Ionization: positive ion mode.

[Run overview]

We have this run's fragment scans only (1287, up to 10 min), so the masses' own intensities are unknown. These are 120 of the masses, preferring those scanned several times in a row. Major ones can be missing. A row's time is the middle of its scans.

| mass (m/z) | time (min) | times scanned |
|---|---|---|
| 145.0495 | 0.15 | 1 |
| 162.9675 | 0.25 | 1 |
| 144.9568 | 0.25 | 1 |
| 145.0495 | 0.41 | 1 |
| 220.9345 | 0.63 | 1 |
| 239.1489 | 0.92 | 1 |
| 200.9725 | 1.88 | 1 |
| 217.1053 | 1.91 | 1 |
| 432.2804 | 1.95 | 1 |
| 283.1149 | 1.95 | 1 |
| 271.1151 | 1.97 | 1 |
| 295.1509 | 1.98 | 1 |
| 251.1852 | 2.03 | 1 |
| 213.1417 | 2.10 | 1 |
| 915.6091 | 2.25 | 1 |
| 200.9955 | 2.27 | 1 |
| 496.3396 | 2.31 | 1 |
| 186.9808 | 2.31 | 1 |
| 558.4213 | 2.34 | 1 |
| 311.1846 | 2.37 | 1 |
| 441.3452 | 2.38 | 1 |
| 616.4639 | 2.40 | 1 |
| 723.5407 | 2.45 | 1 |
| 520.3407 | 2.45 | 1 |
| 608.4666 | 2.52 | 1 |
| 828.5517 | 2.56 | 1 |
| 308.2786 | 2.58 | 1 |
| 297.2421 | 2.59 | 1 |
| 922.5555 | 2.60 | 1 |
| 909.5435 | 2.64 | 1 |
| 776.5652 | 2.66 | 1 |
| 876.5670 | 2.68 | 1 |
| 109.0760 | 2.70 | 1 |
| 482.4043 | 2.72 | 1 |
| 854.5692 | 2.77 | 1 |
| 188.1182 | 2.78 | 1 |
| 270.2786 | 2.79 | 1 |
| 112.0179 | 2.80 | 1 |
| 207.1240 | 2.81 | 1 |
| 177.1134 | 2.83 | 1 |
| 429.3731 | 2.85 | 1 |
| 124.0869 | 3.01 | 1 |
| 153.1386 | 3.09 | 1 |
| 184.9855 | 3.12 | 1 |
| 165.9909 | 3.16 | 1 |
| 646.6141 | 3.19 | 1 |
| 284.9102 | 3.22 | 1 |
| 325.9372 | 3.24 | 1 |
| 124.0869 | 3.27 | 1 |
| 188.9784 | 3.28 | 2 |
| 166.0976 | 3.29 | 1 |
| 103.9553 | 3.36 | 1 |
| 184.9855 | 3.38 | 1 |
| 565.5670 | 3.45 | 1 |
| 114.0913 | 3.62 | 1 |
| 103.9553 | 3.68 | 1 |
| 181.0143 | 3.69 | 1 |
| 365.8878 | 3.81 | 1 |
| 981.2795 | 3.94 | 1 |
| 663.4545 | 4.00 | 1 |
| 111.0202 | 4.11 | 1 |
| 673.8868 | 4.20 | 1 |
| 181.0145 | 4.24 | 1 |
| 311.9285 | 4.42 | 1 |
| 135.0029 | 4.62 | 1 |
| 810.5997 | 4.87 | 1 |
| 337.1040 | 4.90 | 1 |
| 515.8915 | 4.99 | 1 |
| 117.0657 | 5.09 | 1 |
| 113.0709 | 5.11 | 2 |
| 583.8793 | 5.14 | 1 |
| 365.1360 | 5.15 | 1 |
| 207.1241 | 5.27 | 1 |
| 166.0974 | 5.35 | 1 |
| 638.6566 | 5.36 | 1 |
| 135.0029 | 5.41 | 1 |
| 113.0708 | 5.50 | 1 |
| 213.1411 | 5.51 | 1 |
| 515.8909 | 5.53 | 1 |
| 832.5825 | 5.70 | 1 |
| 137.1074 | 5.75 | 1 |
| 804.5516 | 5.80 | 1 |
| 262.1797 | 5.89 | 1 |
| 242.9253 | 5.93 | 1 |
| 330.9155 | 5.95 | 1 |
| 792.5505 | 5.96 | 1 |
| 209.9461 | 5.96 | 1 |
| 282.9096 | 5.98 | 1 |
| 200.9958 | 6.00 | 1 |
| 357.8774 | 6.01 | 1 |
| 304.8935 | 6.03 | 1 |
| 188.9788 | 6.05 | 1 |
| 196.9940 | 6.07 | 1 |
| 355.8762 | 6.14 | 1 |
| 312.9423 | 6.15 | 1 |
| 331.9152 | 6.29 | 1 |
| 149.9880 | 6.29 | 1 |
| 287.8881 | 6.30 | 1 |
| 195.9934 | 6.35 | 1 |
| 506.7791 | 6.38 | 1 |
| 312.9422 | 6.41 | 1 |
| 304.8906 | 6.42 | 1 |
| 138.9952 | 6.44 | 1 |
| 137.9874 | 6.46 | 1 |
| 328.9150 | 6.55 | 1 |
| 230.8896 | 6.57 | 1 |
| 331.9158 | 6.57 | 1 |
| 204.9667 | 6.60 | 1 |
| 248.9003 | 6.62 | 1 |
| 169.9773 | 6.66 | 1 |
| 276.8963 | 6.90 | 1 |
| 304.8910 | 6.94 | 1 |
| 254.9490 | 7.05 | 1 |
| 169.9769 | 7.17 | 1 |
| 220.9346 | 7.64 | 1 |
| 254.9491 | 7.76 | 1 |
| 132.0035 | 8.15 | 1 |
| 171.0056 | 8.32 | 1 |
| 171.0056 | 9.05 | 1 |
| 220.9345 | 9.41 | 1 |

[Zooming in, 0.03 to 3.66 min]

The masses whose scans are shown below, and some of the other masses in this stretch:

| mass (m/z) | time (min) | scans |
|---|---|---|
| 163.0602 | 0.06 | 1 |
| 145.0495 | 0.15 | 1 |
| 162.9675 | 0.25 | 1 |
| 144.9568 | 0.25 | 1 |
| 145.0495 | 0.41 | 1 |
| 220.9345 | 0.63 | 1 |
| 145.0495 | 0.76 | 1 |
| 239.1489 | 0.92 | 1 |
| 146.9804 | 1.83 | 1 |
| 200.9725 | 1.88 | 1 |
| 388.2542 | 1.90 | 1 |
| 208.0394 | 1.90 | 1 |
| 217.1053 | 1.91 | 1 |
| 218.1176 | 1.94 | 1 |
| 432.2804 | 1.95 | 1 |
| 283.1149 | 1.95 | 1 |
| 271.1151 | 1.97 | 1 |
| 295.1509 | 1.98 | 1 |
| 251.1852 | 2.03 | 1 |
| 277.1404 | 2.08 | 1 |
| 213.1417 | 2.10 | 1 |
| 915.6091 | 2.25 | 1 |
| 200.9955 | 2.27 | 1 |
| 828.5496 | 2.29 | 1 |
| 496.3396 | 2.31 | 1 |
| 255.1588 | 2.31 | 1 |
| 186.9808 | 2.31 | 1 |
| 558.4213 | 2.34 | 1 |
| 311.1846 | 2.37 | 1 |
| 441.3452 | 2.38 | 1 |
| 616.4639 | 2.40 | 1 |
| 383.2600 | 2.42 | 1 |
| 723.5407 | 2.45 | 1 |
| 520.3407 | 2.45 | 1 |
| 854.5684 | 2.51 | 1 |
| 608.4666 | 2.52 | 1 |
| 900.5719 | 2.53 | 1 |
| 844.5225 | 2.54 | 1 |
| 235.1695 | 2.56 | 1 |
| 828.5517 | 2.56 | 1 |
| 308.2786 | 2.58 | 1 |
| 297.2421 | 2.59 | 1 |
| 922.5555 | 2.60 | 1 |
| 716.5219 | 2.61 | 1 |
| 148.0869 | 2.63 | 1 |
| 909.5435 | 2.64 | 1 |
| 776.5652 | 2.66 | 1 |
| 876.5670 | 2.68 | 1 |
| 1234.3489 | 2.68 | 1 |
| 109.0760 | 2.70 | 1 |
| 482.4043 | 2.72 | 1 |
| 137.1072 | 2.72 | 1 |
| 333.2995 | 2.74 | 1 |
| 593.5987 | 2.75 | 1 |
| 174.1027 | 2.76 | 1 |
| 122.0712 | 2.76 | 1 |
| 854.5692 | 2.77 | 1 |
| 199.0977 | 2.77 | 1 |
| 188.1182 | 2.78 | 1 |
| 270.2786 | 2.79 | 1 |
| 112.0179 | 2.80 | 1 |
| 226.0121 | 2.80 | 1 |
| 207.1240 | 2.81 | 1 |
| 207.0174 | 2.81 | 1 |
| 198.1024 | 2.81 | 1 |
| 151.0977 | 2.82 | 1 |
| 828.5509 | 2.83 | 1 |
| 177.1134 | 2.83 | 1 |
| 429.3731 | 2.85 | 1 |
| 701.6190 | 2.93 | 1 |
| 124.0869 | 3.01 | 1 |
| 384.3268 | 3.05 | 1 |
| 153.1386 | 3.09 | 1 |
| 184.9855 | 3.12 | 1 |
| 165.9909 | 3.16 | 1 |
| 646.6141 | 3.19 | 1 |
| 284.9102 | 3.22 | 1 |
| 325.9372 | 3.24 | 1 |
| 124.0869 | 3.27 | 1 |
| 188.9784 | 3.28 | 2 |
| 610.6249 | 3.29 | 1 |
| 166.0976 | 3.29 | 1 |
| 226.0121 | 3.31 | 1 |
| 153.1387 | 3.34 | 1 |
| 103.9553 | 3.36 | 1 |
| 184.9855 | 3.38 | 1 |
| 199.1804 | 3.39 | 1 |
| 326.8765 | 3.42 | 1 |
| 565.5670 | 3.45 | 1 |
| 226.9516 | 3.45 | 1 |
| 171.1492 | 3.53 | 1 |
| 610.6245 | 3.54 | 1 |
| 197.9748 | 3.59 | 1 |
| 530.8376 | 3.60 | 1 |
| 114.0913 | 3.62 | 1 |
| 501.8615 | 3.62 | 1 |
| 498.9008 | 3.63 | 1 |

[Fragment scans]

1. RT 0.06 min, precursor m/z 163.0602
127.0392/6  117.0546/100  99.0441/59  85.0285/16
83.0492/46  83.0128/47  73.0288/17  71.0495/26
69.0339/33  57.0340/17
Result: The ion is C6H11O5+.
Annotated peaks: 57.0340 C3H5O+; 69.0339 C4H5O+ loss of C2H6O4; 71.0495 C4H7O+ loss of C2H4O4; 73.0288 C3H5O2+ loss of C3H6O3; 83.0128 C4H3O2+; 83.0492 C5H7O+ loss of CH4O4; 85.0285 C4H5O2+ loss of C2H6O3; 99.0441 C5H7O2+ loss of CH2O2 + H2O; 117.0546 C5H9O3+ loss of CH2O2; 127.0392 C6H7O3+ loss of 2 H2O

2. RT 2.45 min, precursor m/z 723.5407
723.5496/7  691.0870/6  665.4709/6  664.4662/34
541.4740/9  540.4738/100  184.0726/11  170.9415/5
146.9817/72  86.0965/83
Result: Lipid SM 34:2;O2 (C39H77N2O6P, [M+Na]+); chains and positions are not fixed.
Annotated peaks: 86.0965 C5H12N+; 146.9817 C2H5NaO4P+; 540.4738 C34H63NNaO2+; 664.4662 C36H68NNaO6P+ loss of C3H9N; 723.5496 precursor

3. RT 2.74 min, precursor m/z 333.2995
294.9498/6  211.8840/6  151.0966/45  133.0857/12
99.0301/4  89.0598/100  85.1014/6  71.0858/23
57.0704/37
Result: Tentatively 2-[2-(2-tridecoxyethoxy)ethoxy]ethanol, CCCCCCCCCCCCCOCCOCCOCCO or a related isomer (C19H40O4, [M+H]+). Class: Organooxygen compounds.
Annotated peaks: 57.0704 C4H9+; 71.0858 C5H11+; 85.1014 C6H13+; 151.0966 C6H15O4+

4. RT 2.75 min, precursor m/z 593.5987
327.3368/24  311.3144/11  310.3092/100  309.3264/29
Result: Tentatively CCCCCCCCCCCCCCCCCC(=O)NCCNC(=O)CCCCCCCCCCCCCCCCC or a related isomer (C38H76N2O2, [M+H]+). Class: Fatty Acyls.
Annotated peaks: 309.3264 C20H41N2+; 310.3092 C20H40NO+; 327.3368 C20H43N2O+

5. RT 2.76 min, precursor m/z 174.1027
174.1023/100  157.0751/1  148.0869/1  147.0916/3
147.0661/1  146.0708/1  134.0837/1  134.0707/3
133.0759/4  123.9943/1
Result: The ion is C10H12N3+.
Annotated peaks: 133.0759 C8H9N2+ loss of C2H3N; 134.0707 C7H8N3+ loss of C3H4; 134.0837 C8H10N2+•; 146.0708 C8H8N3+ loss of C2H4; 147.0916 C9H11N2+ loss of HCN; 148.0869 C8H10N3+ loss of C2H2; 157.0751 C10H9N2+ loss of NH3; 174.1023 precursor

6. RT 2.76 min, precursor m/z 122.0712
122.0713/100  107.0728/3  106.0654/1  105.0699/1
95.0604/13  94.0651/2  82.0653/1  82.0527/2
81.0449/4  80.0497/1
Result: The ion is C6H8N3+.
Annotated peaks: 80.0497 C5H6N+ loss of CH2N2; 81.0449 C4H5N2+ loss of C2H3N; 82.0653 C5H8N+ loss of CN2; 95.0604 C5H7N2+ loss of HCN; 122.0713 precursor

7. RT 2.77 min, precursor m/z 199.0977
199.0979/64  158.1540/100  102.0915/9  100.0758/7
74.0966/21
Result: No formula scored well. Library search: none.

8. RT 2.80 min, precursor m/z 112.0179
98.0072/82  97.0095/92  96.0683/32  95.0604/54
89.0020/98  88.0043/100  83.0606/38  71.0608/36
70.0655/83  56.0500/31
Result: No formula scored well. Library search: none.

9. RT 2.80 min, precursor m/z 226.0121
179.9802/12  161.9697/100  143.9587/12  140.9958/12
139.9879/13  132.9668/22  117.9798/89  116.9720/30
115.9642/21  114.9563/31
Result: Reads as inorganic or metal-containing ion.

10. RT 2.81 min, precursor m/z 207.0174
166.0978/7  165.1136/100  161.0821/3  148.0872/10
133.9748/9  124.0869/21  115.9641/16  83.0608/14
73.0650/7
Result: No formula scored well. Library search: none.

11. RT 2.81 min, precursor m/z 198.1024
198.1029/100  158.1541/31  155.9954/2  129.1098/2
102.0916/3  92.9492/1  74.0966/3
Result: Tentative composition C12H12N3+.

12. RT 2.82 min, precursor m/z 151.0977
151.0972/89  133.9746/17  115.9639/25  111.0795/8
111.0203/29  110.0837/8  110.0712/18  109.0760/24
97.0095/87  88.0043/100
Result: Tentative composition C7H11N4+. This scan alone may not settle the call.

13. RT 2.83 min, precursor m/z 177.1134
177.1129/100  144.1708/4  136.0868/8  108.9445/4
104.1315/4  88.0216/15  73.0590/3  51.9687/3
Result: The ion is C9H13N4+. This ion alone may not settle the call.

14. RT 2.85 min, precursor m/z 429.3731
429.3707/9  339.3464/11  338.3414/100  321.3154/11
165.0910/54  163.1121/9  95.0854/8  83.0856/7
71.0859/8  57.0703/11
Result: Tentative composition C29H49O2+. This scan alone may not settle the call. Much of the strong signal is not assigned to this ion.

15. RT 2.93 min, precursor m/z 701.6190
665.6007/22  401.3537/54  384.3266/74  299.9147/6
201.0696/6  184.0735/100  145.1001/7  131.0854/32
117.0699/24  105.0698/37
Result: Neutral losses: 2 H2O to 665.6007. No formula scored well. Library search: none.

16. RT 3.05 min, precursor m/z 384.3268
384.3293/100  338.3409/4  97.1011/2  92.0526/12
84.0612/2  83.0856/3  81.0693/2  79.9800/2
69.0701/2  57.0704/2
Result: No formula scored well. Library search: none.

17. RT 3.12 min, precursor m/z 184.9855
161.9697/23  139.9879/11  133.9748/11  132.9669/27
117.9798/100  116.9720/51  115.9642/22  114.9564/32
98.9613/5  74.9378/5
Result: Reads as inorganic or metal-containing ion.

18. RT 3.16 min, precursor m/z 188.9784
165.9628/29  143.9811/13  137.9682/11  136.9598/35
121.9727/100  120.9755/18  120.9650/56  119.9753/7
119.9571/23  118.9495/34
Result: Reads as inorganic or metal-containing ion.

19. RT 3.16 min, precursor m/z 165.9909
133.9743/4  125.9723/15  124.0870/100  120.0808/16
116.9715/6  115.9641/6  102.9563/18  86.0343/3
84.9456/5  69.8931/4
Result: No formula scored well. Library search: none.

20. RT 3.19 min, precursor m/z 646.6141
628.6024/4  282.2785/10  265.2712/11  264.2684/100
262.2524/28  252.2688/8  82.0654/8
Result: Cer 18:1;O2/24:2, C42H79NO3, [M+H]+; ceramide by its class-specific fragments.
Annotated peaks: 82.0654 C5H8N+; 252.2688 C17H34N+; 262.2524 C18H32N+; 264.2684 C18H34N+; 282.2785 C18H36NO+; 628.6024 C42H78NO2+ loss of H2O

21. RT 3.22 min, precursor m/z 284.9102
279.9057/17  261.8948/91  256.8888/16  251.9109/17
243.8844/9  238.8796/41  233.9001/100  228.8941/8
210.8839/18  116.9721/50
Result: Reads as inorganic or metal-containing ion.

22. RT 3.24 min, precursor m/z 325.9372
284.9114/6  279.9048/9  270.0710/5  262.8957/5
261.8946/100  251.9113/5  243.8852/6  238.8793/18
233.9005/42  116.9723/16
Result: Reads as inorganic or metal-containing ion.

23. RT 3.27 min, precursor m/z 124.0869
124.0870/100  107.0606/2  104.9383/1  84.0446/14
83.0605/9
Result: The ion is C6H10N3+.

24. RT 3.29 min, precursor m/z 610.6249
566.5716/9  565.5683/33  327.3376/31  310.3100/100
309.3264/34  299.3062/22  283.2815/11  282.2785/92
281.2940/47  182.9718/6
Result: Tentative composition C38H80N3O2+. This ion alone may not settle the call.
Annotated peaks: 281.2940 C18H37N2+; 282.2785 C18H36NO+; 299.3062 C18H39N2O+; 309.3264 C20H41N2+; 310.3100 C20H40NO+; 327.3376 C20H43N2O+; 565.5683 C36H73N2O2+ loss of C2H7N

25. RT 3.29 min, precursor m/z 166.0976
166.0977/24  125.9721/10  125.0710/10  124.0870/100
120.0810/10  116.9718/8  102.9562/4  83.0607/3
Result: Ion C8H12N3O+, likely [M+H]+ of C8H11N3O; structure open.
Annotated peaks: 124.0870 C6H10N3+ loss of C2H2O; 125.0710 C6H9N2O+ loss of C2H3N; 166.0977 precursor

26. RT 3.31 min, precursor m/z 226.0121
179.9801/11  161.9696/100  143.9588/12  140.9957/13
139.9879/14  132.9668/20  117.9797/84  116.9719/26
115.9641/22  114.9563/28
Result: Reads as inorganic or metal-containing ion.

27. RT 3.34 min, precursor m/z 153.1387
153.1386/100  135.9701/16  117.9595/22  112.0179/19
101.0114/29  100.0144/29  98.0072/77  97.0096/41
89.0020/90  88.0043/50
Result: Tentative composition C9H17N2+. This ion alone may not settle the call. Much of the strong signal is not assigned to this ion.

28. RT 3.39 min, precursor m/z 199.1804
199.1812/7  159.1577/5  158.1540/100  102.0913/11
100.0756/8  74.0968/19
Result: The ion is C11H23N2O+. Class: Organic carbonic acids and derivatives.
Annotated peaks: 74.0968 C4H12N+; 100.0756 C5H10NO+ loss of C6H13N; 102.0913 C5H12NO+ loss of C6H11N; 158.1540 C9H20NO+ loss of C2H3N; 199.1812 precursor

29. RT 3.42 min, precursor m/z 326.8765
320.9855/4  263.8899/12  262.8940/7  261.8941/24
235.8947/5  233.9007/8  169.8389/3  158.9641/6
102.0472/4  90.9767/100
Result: Reads as inorganic or metal-containing ion.

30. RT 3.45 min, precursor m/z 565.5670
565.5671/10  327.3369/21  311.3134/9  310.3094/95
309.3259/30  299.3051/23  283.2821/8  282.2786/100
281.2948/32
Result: Tentatively N-[2-(hexadecanoylamino)ethyl]octadecanamide, CCCCCCCCCCCCCCCCCC(=O)NCCNC(=O)CCCCCCCCCCCCCCC or a related isomer (C36H72N2O2, [M+H]+). Class: Fatty Acyls.
Annotated peaks: 281.2948 C18H37N2+; 282.2786 C18H36NO+; 299.3051 C18H39N2O+; 309.3259 C20H41N2+; 310.3094 C20H40NO+; 327.3369 C20H43N2O+; 565.5671 precursor

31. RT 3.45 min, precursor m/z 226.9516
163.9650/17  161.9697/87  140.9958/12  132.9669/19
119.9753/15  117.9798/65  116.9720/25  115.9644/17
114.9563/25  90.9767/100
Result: Reads as salt cluster ion.

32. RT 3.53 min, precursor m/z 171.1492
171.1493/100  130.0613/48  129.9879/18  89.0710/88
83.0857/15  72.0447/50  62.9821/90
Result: Ion C9H19N2O+, likely [M+H]+ of C9H18N2O; structure open.

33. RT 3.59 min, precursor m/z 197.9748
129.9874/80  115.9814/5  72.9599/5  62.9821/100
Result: Reads as inorganic or metal-containing ion. This scan alone may not settle the call.

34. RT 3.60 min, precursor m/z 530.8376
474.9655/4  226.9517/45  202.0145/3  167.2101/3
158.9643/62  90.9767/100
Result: Reads as salt cluster ion (C5H9O12Cl2Na7K+).

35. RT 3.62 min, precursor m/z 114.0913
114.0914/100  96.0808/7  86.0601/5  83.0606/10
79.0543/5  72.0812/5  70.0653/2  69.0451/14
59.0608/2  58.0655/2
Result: The ion is C6H12NO+.

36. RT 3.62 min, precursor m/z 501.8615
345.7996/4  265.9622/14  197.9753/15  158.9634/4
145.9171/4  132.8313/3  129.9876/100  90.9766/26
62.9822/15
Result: Reads as inorganic or metal-containing ion.

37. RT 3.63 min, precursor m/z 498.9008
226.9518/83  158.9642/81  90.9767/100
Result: Reads as salt cluster ion.

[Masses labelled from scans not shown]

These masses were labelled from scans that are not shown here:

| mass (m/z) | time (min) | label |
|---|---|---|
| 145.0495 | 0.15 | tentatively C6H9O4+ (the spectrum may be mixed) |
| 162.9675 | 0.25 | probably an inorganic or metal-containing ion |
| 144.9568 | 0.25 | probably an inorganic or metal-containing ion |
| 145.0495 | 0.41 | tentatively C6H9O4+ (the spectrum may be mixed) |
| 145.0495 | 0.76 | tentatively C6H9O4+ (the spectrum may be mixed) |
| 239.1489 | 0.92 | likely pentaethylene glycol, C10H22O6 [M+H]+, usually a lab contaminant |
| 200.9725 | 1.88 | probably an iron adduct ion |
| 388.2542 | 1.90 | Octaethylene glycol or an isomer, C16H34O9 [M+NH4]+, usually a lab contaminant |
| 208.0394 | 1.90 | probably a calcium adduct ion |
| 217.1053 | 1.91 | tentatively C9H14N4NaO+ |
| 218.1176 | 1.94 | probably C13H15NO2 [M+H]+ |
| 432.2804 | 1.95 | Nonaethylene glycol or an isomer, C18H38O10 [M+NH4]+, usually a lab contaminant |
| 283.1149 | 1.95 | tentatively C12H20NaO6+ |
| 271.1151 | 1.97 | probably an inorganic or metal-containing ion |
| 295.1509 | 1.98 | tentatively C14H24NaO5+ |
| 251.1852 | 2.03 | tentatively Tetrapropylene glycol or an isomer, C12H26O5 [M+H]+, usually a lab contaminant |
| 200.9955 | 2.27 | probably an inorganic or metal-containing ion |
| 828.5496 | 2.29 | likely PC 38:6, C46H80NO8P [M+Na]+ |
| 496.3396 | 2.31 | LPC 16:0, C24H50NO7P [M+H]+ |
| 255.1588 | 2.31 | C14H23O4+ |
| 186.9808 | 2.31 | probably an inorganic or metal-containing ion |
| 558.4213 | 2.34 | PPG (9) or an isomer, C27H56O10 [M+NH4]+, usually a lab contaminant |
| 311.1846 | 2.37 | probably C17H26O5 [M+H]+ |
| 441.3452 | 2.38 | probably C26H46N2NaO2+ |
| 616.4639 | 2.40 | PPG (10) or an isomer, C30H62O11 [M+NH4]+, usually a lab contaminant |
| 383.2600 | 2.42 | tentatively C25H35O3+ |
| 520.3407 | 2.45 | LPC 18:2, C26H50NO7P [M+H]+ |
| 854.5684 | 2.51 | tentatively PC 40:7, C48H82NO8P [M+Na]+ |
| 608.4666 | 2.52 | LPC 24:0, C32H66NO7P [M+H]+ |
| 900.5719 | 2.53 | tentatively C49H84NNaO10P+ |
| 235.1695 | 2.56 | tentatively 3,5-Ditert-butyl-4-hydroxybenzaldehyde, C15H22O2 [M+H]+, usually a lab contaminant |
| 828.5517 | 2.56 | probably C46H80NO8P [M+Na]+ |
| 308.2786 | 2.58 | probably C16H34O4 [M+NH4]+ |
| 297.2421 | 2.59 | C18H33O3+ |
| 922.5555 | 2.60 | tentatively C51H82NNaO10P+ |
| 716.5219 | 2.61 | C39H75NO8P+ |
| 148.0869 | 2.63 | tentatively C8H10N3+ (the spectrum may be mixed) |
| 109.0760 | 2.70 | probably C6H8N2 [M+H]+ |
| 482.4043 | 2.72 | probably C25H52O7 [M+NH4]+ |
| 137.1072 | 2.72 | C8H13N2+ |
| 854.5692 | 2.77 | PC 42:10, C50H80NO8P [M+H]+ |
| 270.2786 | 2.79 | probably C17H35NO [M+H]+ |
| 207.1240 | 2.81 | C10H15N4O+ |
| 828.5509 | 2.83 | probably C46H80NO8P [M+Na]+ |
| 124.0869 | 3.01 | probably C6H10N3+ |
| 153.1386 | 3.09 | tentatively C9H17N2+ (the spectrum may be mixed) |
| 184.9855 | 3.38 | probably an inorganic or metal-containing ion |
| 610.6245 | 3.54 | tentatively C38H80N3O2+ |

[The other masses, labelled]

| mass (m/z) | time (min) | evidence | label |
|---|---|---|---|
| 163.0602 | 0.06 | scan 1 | C6H11O5+ |
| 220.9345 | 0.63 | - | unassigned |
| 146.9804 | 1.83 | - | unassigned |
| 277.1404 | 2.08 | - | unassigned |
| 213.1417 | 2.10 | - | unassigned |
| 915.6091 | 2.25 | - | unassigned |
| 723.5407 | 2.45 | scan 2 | SM 34:2;O2, C39H77N2O6P [M+Na]+ |
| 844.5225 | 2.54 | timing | probably [M+K]+ of the molecule that gives 828.5517 (C46H80NO8P) |
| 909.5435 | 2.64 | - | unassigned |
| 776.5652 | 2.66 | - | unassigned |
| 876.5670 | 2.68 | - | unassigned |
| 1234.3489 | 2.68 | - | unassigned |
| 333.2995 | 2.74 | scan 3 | tentatively 2-[2-(2-tridecoxyethoxy)ethoxy]ethanol or an isomer, C19H40O4 [M+H]+, usually a lab contaminant |
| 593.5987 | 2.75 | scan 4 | tentatively CCCCCCCCCCCCCCCCCC(=O)NCCNC(=O)CCCCCCCCCCCCCCCCC or an isomer, C38H76N2O2 [M+H]+, usually a lab contaminant |
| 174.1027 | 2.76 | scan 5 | C10H12N3+ |
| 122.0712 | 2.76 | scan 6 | C6H8N3+ |
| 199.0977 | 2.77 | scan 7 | unassigned |
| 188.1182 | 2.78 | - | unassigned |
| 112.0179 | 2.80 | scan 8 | unassigned |
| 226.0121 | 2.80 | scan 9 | probably an inorganic or metal-containing ion |
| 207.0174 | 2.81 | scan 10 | unassigned |
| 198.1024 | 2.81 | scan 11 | tentatively C12H12N3+ |
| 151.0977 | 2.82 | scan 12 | tentatively C7H11N4+ |
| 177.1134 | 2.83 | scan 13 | probably C9H13N4+ |
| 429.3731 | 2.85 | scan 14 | tentatively C29H49O2+ (the spectrum may be mixed) |
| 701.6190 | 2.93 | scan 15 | unassigned |
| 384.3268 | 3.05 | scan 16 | unassigned |
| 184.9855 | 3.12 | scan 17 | probably an inorganic or metal-containing ion |
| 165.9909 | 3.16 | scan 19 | unassigned |
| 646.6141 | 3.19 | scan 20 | Cer 18:1;O2/24:2, C42H79NO3 [M+H]+ |
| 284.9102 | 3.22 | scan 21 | probably an inorganic or metal-containing ion |
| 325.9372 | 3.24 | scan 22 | probably an inorganic or metal-containing ion |
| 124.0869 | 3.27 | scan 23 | probably C6H10N3+ |
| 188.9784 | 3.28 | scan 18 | probably an inorganic or metal-containing ion |
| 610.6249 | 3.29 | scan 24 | tentatively C38H80N3O2+ |
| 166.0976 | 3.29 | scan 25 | probably C8H11N3O [M+H]+ |
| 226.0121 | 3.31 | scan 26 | probably an inorganic or metal-containing ion |
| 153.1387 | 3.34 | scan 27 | tentatively C9H17N2+ (the spectrum may be mixed) |
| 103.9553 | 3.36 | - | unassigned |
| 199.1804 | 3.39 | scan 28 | C11H23N2O+ |
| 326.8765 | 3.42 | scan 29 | probably an inorganic or metal-containing ion |
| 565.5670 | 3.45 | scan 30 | tentatively N-[2-(hexadecanoylamino)ethyl]octadecanamide or an isomer, C36H72N2O2 [M+H]+, usually a lab contaminant |
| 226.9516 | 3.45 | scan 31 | probably a salt cluster ion |
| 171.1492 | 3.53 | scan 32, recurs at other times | probably C9H18N2O [M+H]+ (perhaps background, or a peak's tail) |
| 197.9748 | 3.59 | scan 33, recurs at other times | probably an inorganic or metal-containing ion (perhaps background, or a peak's tail) |
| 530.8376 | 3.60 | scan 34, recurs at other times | probably a salt cluster ion (perhaps background, or a peak's tail) |
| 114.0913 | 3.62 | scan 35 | probably C6H12NO+ |
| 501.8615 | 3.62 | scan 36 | probably an inorganic or metal-containing ion |
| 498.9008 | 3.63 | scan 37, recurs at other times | probably a salt cluster ion (perhaps background, or a peak's tail) |

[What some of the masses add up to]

- At 2.56 min, 2 masses probably come from one molecule, C46H80NO8P: 828.5517 [M+Na]+ and 844.5225 [M+K]+.